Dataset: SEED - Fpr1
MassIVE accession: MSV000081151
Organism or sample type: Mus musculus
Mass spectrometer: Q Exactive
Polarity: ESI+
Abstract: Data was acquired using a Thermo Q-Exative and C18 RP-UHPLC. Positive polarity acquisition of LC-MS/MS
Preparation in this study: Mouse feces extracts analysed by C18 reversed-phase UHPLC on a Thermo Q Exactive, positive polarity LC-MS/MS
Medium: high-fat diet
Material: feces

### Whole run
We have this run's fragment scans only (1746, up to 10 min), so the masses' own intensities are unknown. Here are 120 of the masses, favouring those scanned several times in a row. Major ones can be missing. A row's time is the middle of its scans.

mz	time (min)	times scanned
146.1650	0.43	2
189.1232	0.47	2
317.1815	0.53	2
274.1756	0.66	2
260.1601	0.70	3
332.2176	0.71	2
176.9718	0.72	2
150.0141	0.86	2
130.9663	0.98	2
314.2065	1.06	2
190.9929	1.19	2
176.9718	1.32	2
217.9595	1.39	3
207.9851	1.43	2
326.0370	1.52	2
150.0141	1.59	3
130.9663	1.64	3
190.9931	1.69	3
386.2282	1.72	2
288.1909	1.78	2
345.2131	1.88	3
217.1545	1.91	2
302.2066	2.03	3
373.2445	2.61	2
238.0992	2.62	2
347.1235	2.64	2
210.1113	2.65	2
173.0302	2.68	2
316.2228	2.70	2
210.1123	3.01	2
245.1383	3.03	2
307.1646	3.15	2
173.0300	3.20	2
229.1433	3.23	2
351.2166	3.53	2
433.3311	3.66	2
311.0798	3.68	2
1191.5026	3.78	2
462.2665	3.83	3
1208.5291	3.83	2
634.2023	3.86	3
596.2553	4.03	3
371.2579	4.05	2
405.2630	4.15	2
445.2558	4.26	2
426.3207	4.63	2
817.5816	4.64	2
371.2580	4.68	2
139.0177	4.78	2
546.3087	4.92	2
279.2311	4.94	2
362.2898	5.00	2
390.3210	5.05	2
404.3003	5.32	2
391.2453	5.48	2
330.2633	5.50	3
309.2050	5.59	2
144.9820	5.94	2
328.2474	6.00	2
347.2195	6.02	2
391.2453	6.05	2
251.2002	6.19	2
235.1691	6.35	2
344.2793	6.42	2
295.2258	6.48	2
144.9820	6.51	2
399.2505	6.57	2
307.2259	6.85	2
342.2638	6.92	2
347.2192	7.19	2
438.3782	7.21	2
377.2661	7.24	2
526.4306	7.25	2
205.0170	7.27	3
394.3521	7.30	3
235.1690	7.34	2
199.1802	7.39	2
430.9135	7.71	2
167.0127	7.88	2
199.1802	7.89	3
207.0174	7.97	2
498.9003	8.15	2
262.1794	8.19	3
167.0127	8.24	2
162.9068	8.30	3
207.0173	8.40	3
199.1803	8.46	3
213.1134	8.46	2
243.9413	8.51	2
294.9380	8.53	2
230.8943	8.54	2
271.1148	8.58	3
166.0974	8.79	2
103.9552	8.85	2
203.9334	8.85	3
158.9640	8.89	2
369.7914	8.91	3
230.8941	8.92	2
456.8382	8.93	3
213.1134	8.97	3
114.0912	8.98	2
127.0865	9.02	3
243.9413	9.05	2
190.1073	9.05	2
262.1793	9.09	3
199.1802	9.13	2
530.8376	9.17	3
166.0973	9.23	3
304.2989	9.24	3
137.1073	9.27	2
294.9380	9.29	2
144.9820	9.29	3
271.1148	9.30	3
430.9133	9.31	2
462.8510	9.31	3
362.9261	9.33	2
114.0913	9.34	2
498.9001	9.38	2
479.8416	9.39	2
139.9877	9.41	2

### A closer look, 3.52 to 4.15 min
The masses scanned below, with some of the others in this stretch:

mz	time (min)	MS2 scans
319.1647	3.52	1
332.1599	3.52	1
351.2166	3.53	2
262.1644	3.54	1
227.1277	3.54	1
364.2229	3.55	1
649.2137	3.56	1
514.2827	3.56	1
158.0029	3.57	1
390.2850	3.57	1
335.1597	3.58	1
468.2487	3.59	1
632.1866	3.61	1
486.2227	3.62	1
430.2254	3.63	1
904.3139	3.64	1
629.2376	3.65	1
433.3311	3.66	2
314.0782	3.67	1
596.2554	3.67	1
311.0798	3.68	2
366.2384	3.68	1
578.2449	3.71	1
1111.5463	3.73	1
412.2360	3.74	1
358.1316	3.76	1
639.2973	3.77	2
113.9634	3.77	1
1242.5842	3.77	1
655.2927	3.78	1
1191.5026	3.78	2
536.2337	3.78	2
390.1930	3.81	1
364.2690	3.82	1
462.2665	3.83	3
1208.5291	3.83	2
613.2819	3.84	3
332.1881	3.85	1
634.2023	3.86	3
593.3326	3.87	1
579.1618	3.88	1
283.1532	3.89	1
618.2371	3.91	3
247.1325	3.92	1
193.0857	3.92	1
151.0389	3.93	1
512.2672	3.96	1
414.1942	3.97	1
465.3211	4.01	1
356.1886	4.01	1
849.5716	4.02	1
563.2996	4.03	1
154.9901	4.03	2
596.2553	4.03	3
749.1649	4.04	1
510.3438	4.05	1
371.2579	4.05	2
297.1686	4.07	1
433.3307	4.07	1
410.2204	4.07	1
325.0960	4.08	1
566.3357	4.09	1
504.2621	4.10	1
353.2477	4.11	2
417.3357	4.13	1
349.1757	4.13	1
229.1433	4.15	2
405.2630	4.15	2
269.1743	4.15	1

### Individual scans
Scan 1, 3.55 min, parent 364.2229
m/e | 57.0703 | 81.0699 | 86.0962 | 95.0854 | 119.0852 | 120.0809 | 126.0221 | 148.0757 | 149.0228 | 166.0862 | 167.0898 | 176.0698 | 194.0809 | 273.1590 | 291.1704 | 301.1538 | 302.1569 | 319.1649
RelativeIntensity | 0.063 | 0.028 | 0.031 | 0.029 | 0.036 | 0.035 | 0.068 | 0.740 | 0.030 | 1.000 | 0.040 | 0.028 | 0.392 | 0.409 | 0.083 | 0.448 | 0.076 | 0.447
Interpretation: Mass differences fit C2H7N to 319.1649, C3H9NO2 to 273.1590. Formula candidates: C19H30N3O4+, score 0.67. If right, neutral C19H29N3O4, [M+H]+. Assuming C19H30N3O4+: assigned product ions: 319.1649 C17H23N2O4+, 301.1538 C17H21N2O3+, 291.1704 C16H23N2O3+, 273.1590 C16H21N2O2+, 194.0809 C10H12NO3+, 166.0862 C9H12NO2+, 148.0757 C9H10NO+, 57.0703 C4H9+. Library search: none.

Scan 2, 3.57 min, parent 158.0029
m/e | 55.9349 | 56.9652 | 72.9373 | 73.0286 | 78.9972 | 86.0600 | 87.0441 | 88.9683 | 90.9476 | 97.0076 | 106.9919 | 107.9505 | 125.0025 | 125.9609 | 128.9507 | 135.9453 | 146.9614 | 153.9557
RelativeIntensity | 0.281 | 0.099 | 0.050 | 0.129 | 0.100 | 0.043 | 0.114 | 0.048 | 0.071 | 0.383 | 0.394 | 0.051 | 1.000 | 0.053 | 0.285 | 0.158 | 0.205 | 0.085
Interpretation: No confident formula. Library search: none.

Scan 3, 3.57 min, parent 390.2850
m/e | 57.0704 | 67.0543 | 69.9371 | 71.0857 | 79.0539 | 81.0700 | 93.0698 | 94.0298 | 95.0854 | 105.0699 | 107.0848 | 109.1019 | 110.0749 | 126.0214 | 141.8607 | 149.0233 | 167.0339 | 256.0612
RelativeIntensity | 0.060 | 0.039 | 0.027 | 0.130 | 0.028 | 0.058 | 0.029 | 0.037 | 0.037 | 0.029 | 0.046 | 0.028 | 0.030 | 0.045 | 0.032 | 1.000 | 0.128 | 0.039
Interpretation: Small ions: 81.0700 C6H9+, 71.0857 C5H11+, 57.0704 C4H9+. No confident formula. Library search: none.

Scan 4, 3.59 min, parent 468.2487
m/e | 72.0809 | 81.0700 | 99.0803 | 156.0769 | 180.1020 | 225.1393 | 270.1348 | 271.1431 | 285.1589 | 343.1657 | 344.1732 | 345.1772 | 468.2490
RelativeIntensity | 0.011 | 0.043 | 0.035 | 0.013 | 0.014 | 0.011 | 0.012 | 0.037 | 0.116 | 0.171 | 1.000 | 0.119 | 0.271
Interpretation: Ion formula probably C26H34N3O5+. Possibly formed in the source. Estimated probability 0.90.
Peak formulas, by exact mass: 81.0700 C6H9+; 285.1589 C17H21N2O2+; 343.1657 C19H23N2O4+; 344.1732 C19H24N2O4+•; 468.2490 C26H34N3O5+ precursor

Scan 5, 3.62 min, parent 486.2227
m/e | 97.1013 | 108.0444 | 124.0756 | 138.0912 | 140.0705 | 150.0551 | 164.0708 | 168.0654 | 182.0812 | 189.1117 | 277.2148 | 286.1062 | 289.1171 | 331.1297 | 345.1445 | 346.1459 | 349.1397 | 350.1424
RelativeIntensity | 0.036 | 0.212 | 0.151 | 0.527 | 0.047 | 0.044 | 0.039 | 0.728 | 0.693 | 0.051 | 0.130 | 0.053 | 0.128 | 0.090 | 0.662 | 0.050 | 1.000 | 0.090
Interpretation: Small ions: 168.0654 C8H10NO3+, 138.0912 C8H12NO+, 124.0756 C7H10NO+, 108.0444 C6H6NO+. Formula candidates: C25H32N3O7+, score 0.41. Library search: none.

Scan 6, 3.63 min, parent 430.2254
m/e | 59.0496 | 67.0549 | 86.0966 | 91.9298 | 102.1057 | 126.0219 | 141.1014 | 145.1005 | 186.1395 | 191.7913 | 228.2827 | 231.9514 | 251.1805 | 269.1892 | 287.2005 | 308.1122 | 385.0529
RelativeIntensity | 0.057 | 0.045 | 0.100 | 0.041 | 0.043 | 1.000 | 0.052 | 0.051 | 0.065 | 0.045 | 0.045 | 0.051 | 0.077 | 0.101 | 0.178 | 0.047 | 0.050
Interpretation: Ion formula probably C21H36NO6S+. Estimated probability 0.59.
Peak formulas, by exact mass: 59.0496 C3H7O+; 67.0549 C5H7+; 86.0966 C5H12N+; 126.0219 C2H8NO3S+; 145.1005 C11H13+; 251.1805 C19H23+; 269.1892 C19H25O+; 287.2005 C19H27O2+

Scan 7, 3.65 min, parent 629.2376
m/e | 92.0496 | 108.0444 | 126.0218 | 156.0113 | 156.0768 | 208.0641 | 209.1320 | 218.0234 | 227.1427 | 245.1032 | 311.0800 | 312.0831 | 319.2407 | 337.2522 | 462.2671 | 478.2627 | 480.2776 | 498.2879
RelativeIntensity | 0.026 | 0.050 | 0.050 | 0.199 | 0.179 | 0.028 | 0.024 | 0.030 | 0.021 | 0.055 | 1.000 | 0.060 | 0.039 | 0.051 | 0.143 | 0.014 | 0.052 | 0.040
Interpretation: Small ions: 156.0768 C6H10N3O2+, 108.0444 C6H6NO+. Formula candidates: C27H42N4O9PS+, score 0.21. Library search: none.

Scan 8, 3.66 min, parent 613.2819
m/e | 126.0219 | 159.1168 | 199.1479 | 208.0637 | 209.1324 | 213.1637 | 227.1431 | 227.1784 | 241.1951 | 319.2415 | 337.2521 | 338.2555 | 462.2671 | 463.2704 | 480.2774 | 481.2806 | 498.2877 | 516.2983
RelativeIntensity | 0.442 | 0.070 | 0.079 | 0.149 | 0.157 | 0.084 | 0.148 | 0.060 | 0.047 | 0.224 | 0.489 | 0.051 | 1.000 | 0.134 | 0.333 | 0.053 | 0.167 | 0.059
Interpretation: Ion formula C26H49N2O10S2+; adduct and structure open. Estimated probability 0.99.
Peak formulas, by exact mass: 126.0219 C2H8NO3S+; 159.1168 C12H15+; 199.1479 C15H19+; 208.0637 C7H14NO4S+; 213.1637 C16H21+; 227.1431 C16H19O+; 227.1784 C17H23+; 241.1951 C18H25+; 516.2983 C26H46NO7S+ loss of H3NO3S

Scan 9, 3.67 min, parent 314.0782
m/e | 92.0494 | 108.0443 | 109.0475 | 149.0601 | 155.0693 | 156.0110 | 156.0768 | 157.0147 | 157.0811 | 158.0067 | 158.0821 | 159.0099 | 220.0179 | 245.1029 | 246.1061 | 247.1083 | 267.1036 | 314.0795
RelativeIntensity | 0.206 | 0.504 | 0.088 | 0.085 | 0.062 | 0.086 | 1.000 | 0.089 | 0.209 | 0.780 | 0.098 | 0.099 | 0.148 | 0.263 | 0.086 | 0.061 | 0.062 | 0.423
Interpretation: Small ions: 156.0768 C6H10N3O2+, 108.0443 C6H6NO+, 92.0494 C6H6N+. No confident formula. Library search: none.

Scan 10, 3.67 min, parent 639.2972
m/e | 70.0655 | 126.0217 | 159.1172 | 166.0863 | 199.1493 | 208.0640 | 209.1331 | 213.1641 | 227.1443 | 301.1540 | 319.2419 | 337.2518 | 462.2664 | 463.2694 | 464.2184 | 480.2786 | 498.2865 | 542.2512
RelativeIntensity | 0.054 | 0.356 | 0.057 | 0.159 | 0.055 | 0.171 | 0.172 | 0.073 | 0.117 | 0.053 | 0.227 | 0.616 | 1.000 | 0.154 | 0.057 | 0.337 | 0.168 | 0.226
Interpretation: Ion formula probably C28H51N2O10S2+. Estimated probability 0.59.
Peak formulas, by exact mass: 70.0655 C4H8N+; 126.0217 C2H8NO3S+; 159.1172 C12H15+; 166.0863 C9H12NO2+; 208.0640 C7H14NO4S+; 209.1331 C16H17+; 213.1641 C16H21+; 301.1540 C17H21N2O3+; 462.2664 C26H40NO4S+; 498.2865 C26H44NO6S+
Possible structures for C28H50N2O10S2 [M+H]+ (probability): CC(CCC(=O)NCCS(=O)(=O)O)C1CCC2C3C(O)CC4CC(OS(=O)(=O)OCCN)CCC4(C)C3CC(O)C12C (in silico), p=10%; something else, p=90%

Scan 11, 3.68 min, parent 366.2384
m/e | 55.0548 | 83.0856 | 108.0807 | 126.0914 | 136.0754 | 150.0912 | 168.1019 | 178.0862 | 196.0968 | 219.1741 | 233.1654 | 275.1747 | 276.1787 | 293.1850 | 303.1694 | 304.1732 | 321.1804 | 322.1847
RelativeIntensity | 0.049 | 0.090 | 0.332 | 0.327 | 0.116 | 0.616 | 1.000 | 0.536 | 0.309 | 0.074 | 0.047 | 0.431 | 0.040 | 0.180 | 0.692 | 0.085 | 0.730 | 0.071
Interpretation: Mass differences fit C2H7N to 321.1804, C3H9NO2 to 275.1747. Formula candidates: C19H32N3O4+, score 0.69. If right, neutral C19H31N3O4, [M+H]+. Assuming C19H32N3O4+: fragments: 321.1804 C17H25N2O4+, 303.1694 C17H23N2O3+, 293.1850 C16H25N2O3+, 275.1747 C16H23N2O2+, 233.1654 C14H21N2O+, 219.1741 C15H23O+, 196.0968 C10H14NO3+, 178.0862 C10H12NO2+, 168.1019 C9H14NO2+, 150.0912 C9H12NO+, 136.0754 C8H10NO+, 126.0914 C7H12NO+, 108.0807 C7H10N+, 83.0856 C6H11+, 55.0548 C4H7+. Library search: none.

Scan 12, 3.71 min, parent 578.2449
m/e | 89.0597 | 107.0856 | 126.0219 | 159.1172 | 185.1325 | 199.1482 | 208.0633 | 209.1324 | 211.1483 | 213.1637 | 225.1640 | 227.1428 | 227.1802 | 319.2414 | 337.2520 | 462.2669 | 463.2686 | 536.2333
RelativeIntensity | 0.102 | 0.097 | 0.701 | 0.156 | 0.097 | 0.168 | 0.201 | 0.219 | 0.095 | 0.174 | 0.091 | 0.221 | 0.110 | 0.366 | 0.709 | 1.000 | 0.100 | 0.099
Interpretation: Ion formula C26H44NO9S2+; adduct and structure open. Estimated probability 1.00.
Peak formulas, by exact mass: 89.0597 C4H9O2+; 107.0856 C8H11+; 126.0219 C2H8NO3S+; 159.1172 C12H15+; 185.1325 C14H17+; 199.1482 C15H19+; 208.0633 C7H14NO4S+; 209.1324 C16H17+; 211.1483 C16H19+; 213.1637 C16H21+; 225.1640 C17H21+; 227.1428 C16H19O+; 227.1802 C17H23+; 319.2414 C24H31+; 337.2520 C24H33O+; 536.2333 C24H42NO8S2+ loss of C2H2O

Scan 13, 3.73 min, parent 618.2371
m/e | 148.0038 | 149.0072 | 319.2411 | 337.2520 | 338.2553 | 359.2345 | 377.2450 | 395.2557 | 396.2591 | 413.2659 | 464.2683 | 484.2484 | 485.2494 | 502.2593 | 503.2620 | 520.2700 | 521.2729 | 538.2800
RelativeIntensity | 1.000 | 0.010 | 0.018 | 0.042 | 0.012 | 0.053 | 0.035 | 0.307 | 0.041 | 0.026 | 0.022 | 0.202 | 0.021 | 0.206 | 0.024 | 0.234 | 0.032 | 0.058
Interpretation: Tentatively 3-Sulfocholyltaurine, CC(CCC(=O)NCCS(=O)(=O)O)C1CCC2C3C(O)CC4CC(OS(=O)(=O)O)CCC4(C)C3CC(O)C12C or a related isomer (C26H45NO10S2, [M+Na]+). Estimated probability 0.52. Class: Steroids and steroid derivatives.
Peak formulas, by exact mass: 502.2593 C25H42O8S+•; 520.2700 C26H43NNaO6S+ loss of H2O4S; 538.2800 C26H45NNaO7S+ loss of SO3
Possible structures for C26H45NO10S2 [M+Na]+ (probability): 3-Sulfocholyltaurine, CC(CCC(=O)NCCS(=O)(=O)O)C1CCC2C3C(O)CC4CC(OS(=O)(=O)O)CCC4(C)C3CC(O)C12C, p=14%; CC(CCC(=O)NCCS(=O)(=O)O)C1CCC2C3C(OS(=O)(=O)O)CC4CC(O)CCC4(C)C3CC(O)C12C, p=9%; CC(CCC(=O)NCCS(=O)(=O)O)C1CCC2C3C(OS(=O)(=O)O)C(O)C4CC(O)CCC4(C)C3CCC12C, p=7%; something else, p=70%

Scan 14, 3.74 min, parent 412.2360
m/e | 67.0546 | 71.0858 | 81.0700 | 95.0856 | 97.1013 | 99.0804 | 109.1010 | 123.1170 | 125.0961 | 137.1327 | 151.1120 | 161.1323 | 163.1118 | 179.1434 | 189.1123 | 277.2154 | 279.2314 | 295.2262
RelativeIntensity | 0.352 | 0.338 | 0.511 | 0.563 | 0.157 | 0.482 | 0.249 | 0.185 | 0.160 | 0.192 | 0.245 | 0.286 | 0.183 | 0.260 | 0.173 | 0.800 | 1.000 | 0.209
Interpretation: Likely formula C18H34O7S ([M+NH4]+, ion C18H38NO7S+). Estimated probability 0.85.
Peak formulas, by exact mass: 67.0546 C5H7+; 71.0858 C5H11+; 81.0700 C6H9+; 95.0856 C7H11+; 97.1013 C7H13+; 99.0804 C6H11O+; 109.1010 C8H13+; 123.1170 C9H15+; 125.0961 C8H13O+; 137.1327 C10H17+; 151.1120 C10H15O+; 161.1323 C12H17+; 163.1118 C11H15O+; 179.1434 C12H19O+; 189.1123 C9H17O4+

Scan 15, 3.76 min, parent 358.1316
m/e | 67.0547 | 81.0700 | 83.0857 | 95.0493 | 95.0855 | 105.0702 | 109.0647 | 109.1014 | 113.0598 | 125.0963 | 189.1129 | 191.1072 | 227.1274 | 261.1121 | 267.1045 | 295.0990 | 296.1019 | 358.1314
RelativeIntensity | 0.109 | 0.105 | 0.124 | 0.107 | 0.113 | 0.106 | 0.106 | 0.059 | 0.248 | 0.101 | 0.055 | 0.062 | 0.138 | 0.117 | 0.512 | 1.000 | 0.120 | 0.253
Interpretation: Formula candidates: C16H24NO6S+, score 0.78. Assuming C16H24NO6S+: assigned ions: 295.0990 C15H19O4S+, 267.1045 C14H19O3S+, 261.1121 C15H17O4+, 227.1274 C12H19O4+, 191.1072 C12H15O2+, 189.1129 C9H17O4+, 125.0963 C8H13O+, 113.0598 C6H9O2+, 109.1014 C8H13+, 109.0647 C7H9O+, 105.0702 C8H9+, 95.0855 C7H11+, 95.0493 C6H7O+, 83.0857 C6H11+, 81.0700 C6H9+, 67.0547 C5H7+. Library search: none.

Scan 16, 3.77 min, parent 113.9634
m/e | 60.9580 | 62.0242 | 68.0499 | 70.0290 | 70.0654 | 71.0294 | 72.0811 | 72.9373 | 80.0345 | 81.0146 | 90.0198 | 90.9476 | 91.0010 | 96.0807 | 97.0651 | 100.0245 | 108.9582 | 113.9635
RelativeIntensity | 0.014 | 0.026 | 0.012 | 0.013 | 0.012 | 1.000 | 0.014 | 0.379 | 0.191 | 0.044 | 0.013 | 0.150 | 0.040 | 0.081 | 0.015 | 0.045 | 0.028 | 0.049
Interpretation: Likely iron adduct ion: FeC2H4NO+. This scan alone may not settle the call. Estimated probability 0.95.

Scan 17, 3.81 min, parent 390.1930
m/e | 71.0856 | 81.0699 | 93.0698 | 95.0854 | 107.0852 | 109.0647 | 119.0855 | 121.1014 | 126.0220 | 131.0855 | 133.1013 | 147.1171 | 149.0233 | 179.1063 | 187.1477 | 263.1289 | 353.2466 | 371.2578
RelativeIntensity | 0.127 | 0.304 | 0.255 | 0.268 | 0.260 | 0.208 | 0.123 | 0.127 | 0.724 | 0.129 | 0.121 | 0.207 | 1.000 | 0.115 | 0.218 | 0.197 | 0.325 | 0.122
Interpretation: Small ions: 147.1171 C11H15+, 133.1013 C10H13+, 131.0855 C10H11+, 121.1014 C9H13+, 119.0855 C9H11+, 109.0647 C7H9O+, 107.0852 C8H11+, 95.0854 C7H11+, 93.0698 C7H9+, 81.0699 C6H9+, 71.0856 C5H11+. No confident formula. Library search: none.

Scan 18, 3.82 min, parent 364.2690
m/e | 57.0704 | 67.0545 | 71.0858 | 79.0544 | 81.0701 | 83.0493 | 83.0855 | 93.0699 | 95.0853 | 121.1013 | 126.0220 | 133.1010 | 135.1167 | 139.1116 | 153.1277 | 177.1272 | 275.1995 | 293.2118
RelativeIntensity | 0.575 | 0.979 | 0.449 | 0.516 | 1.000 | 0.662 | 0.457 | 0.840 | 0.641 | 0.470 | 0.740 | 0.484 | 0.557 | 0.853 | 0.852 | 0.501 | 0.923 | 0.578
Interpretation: Likely formula C18H34O6 ([M+NH4]+, ion C18H38NO6+). Estimated probability 0.96. Class: Fatty Acyls.
Peak formulas, by exact mass: 57.0704 C4H9+; 67.0545 C5H7+; 71.0858 C5H11+; 79.0544 C6H7+; 81.0701 C6H9+; 83.0493 C5H7O+; 83.0855 C6H11+; 93.0699 C7H9+; 95.0853 C7H11+; 121.1013 C9H13+; 133.1010 C10H13+; 135.1167 C10H15+; 139.1116 C9H15O+; 153.1277 C10H17O+; 177.1272 C12H17O+; 275.1995 C18H27O2+; 293.2118 C18H29O3+

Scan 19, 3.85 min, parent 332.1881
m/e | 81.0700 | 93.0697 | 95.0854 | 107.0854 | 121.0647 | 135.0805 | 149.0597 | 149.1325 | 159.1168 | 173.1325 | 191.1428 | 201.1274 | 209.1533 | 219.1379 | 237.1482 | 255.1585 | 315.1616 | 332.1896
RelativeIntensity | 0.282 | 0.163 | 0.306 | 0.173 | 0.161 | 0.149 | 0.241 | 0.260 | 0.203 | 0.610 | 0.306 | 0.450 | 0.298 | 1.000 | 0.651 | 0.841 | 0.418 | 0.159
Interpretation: Ion formula C16H30NO4S+; adduct and structure open. Estimated probability 0.90.
Peak formulas, by exact mass: 81.0700 C6H9+; 93.0697 C7H9+; 95.0854 C7H11+; 107.0854 C8H11+; 121.0647 C8H9O+; 135.0805 C9H11O+; 149.0597 C9H9O2+; 149.1325 C11H17+; 159.1168 C12H15+; 173.1325 C13H17+; 191.1428 C13H19O+; 201.1274 C14H17O+; 209.1533 C13H21O2+; 219.1379 C14H19O2+; 237.1482 C14H21O3+; 255.1585 C14H23O4+ loss of C2H7NS; 315.1616 C16H27O4S+ loss of NH3; 332.1896 C16H30NO4S+ precursor

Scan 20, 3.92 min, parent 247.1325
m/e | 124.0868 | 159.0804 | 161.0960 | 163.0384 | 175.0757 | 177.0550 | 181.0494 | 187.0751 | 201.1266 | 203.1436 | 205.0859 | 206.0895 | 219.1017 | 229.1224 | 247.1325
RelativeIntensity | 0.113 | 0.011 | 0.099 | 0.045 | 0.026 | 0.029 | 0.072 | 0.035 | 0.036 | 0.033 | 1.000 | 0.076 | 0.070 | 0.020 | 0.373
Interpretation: Ion formula C15H19O3+; adduct and structure open. Estimated probability 1.00.
Peak formulas, by exact mass: 161.0960 C11H13O+ loss of C4H6O2; 163.0384 C9H7O3+ loss of C6H12; 205.0859 C12H13O3+ loss of C3H6; 219.1017 C13H15O3+ loss of C2H4; 247.1325 C15H19O3+ precursor

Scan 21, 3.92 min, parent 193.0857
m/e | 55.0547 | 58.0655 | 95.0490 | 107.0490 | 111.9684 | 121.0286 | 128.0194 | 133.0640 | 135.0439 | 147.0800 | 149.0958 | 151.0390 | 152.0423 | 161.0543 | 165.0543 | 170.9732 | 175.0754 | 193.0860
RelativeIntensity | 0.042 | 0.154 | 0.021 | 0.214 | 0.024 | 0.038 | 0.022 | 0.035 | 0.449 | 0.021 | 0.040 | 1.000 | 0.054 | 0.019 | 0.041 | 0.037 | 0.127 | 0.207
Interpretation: Ion formula C11H13O3+; adduct and structure open. Estimated probability 1.00.
Peak formulas, by exact mass: 55.0547 C4H7+; 107.0490 C7H7O+ loss of C4H6O2; 135.0439 C8H7O2+ loss of C3H6O; 149.0958 C10H13O+ loss of CO2; 151.0390 C8H7O3+ loss of C3H6; 165.0543 C9H9O3+ loss of C2H4; 175.0754 C11H11O2+ loss of H2O; 193.0860 C11H13O3+ precursor

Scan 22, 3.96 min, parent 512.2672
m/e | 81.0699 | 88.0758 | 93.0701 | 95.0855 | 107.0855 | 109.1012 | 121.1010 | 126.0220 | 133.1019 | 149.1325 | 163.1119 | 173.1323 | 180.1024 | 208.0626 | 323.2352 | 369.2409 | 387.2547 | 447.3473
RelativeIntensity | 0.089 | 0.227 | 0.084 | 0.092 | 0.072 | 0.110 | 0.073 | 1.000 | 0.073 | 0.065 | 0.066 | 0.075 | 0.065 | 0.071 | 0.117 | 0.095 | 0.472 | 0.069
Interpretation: Likely formula C26H41NO7S ([M+H]+, ion C26H42NO7S+). Estimated probability 0.78.
Peak formulas, by exact mass: 81.0699 C6H9+; 88.0758 C4H10NO+; 93.0701 C7H9+; 95.0855 C7H11+; 107.0855 C8H11+; 109.1012 C8H13+; 121.1010 C9H13+; 126.0220 C2H8NO3S+; 133.1019 C10H13+; 149.1325 C11H17+; 163.1119 C11H15O+; 173.1323 C13H17+; 180.1024 C10H14NO2+; 369.2409 C24H33O3+; 387.2547 C21H39O4S+

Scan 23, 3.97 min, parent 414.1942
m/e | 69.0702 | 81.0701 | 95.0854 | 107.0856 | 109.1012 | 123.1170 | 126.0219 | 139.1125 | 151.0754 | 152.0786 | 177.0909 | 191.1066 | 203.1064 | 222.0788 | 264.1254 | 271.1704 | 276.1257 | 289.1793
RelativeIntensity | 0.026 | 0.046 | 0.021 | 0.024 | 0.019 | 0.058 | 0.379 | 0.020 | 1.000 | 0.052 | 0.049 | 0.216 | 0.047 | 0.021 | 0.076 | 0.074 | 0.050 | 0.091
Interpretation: Likely formula C20H31NO6S ([M+H]+, ion C20H32NO6S+). Estimated probability 0.94.
Peak formulas, by exact mass: 81.0701 C6H9+; 123.1170 C9H15+; 126.0219 C2H8NO3S+; 151.0754 C9H11O2+; 177.0909 C11H13O2+; 191.1066 C12H15O2+; 203.1064 C13H15O2+; 264.1254 C11H22NO4S+; 276.1257 C12H22NO4S+; 289.1793 C18H25O3+
Possible structures for C20H31NO6S [M+H]+ (probability): Cc1c(O)cc2c(c1C)OC(C)(CCCC(C)C(=O)NCCS(=O)(=O)O)CC2 (in silico), p=23%; something else, p=77%

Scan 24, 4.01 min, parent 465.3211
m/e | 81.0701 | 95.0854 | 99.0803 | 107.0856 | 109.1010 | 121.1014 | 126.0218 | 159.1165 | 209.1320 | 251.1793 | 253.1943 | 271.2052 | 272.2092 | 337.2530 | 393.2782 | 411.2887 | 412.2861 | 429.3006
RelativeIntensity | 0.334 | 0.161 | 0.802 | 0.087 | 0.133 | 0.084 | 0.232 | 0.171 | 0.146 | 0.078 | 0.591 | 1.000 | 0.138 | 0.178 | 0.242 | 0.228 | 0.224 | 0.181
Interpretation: The ion is best explained as C27H45O6+.
Peak formulas, by exact mass: 81.0701 C6H9+; 95.0854 C7H11+; 99.0803 C6H11O+; 107.0856 C8H11+; 109.1010 C8H13+; 121.1014 C9H13+; 159.1165 C12H15+; 209.1320 C16H17+; 251.1793 C19H23+; 253.1943 C19H25+; 271.2052 C19H27O+; 337.2530 C24H33O+; 393.2782 C27H37O2+; 411.2887 C27H39O3+ loss of 3 H2O; 429.3006 C27H41O4+ loss of 2 H2O

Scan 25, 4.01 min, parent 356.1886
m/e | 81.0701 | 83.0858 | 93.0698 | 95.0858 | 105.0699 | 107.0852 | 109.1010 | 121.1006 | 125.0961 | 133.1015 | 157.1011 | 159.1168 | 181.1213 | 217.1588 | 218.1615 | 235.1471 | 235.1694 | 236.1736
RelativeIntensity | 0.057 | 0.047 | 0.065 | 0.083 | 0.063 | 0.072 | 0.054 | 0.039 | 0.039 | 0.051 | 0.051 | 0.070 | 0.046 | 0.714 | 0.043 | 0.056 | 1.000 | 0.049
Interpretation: Ion formula probably C18H30NO4S+. Estimated probability 0.82.
Peak formulas, by exact mass: 81.0701 C6H9+; 83.0858 C6H11+; 93.0698 C7H9+; 95.0858 C7H11+; 105.0699 C8H9+; 107.0852 C8H11+; 109.1010 C8H13+; 133.1015 C10H13+; 157.1011 C12H13+; 159.1168 C12H15+; 181.1213 C11H17O2+; 217.1588 C15H21O+; 235.1694 C15H23O2+

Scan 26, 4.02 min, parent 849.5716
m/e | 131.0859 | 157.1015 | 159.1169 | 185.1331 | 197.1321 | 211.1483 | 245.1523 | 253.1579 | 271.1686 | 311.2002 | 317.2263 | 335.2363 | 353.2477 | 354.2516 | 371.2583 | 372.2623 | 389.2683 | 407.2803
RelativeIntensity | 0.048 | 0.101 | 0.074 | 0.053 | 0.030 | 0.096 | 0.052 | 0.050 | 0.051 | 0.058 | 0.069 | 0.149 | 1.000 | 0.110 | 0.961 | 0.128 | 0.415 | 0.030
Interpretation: Ion formula C48H81O12+; adduct and structure open. Estimated probability 1.00.
Peak formulas, by exact mass: 131.0859 C10H11+; 157.1015 C12H13+; 159.1169 C12H15+; 185.1331 C14H17+; 211.1483 C16H19+; 253.1579 C18H21O+; 271.1686 C18H23O2+; 311.2002 C21H27O2+; 317.2263 C24H29+; 335.2363 C24H31O+; 353.2477 C24H33O2+; 371.2583 C24H35O3+; 389.2683 C24H37O4+

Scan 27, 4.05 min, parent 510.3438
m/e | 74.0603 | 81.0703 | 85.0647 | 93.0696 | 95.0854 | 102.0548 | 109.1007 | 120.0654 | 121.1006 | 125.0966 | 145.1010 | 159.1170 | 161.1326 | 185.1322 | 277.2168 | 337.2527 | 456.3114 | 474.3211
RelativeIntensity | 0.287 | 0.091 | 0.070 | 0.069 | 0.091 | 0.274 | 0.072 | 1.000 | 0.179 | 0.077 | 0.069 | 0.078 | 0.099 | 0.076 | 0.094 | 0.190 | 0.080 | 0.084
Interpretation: Likely formula C28H47NO7 ([M+H]+, ion C28H48NO7+). Estimated probability 0.83.
Peak formulas, by exact mass: 74.0603 C3H8NO+; 81.0703 C6H9+; 85.0647 C5H9O+; 93.0696 C7H9+; 95.0854 C7H11+; 102.0548 C4H8NO2+; 109.1007 C8H13+; 120.0654 C4H10NO3+; 121.1006 C9H13+; 125.0966 C8H13O+; 145.1010 C11H13+; 159.1170 C12H15+; 161.1326 C12H17+; 185.1322 C14H17+; 277.2168 C18H29O2+; 456.3114 C28H42NO4+ loss of 3 H2O; 474.3211 C28H44NO5+ loss of 2 H2O
Possible structures for C28H47NO7 [M+H]+ (probability): Thr-bMCA, CC(O)C(NC(=O)CCC(C)C1CCC2C3C(O)C(O)C4CC(O)CCC4(C)C3CCC12C)C(=O)O (in silico), p=8%; Thr-CA, CC(O)C(NC(=O)CCC(C)C1CCC2C3C(O)CC4CC(O)CCC4(C)C3CC(O)C12C)C(=O)O, p=5%; something else, p=87%

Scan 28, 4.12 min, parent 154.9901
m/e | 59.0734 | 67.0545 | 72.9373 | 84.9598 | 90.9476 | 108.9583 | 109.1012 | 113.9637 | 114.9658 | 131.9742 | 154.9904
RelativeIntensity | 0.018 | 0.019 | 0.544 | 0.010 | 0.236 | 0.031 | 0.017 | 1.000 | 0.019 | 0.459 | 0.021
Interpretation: Reads as inorganic or metal-containing ion. Estimated probability 0.80.

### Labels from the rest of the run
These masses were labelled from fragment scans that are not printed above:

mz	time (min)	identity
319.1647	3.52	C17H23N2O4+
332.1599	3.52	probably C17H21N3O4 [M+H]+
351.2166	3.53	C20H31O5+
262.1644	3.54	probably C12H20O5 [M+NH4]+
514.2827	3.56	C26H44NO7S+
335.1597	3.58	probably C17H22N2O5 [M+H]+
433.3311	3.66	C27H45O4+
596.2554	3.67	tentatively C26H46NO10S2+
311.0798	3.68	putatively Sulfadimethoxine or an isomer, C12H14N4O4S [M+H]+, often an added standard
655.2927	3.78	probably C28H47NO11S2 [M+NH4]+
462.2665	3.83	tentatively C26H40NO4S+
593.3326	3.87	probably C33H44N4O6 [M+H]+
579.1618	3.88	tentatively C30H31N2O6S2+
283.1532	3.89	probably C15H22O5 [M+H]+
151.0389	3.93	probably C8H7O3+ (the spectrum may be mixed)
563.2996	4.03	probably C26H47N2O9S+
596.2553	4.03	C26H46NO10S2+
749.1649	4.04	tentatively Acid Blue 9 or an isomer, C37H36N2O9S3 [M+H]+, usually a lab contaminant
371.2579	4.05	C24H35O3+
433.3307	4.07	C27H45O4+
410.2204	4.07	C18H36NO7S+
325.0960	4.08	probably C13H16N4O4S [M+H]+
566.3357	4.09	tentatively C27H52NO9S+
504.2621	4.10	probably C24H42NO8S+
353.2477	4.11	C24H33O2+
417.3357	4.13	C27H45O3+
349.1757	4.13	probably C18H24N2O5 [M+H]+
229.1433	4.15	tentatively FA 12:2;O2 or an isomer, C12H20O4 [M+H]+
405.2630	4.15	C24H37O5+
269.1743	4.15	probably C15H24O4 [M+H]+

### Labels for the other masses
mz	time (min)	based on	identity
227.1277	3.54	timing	probably [M+H-H2O]+ of the molecule that gives 262.1644 (C12H20O5)
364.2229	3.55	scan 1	unlabelled
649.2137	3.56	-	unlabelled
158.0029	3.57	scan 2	unlabelled
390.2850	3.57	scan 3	unlabelled
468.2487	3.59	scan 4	tentatively C26H34N3O5+
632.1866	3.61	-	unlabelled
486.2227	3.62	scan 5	unlabelled
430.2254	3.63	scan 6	tentatively C21H36NO6S+
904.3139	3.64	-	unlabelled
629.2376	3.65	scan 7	unlabelled
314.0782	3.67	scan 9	unlabelled
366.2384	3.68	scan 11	unlabelled
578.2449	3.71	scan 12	C26H44NO9S2+
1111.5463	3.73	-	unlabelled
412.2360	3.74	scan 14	probably C18H34O7S [M+NH4]+
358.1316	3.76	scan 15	unlabelled
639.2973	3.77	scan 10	tentatively C28H51N2O10S2+
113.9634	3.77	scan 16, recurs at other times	probably an iron adduct ion (perhaps background, or a peak's tail)
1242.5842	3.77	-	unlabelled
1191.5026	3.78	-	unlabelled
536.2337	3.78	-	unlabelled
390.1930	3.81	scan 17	unlabelled
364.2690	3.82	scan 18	probably C18H34O6 [M+NH4]+
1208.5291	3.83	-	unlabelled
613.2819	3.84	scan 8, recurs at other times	C26H49N2O10S2+ (perhaps background, or a peak's tail)
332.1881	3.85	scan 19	C16H30NO4S+
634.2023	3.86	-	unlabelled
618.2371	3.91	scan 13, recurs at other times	tentatively 3-Sulfocholyltaurine or an isomer, C26H45NO10S2 [M+Na]+ (perhaps background, or a peak's tail)
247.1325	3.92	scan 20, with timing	probably [M+H-2H2O]+ of the molecule that gives 283.1532 (C15H22O5)
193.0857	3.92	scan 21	C11H13O3+
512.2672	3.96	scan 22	probably C26H41NO7S [M+H]+
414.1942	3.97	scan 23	probably C20H31NO6S [M+H]+
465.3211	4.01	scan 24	C27H45O6+
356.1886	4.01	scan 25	tentatively C18H30NO4S+
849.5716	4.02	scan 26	C48H81O12+
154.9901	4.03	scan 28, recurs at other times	probably an inorganic or metal-containing ion (perhaps background, or a peak's tail)
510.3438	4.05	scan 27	probably C28H47NO7 [M+H]+
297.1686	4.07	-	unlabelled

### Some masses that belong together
- At 3.54 min, 2 masses probably come from one molecule, C12H20O5: 262.1644 [M+NH4]+ and 227.1277 [M+H-H2O]+.
- At 3.89 min, 2 masses probably come from one molecule, C15H22O5: 283.1532 [M+H]+ and 247.1325 [M+H-2H2O]+.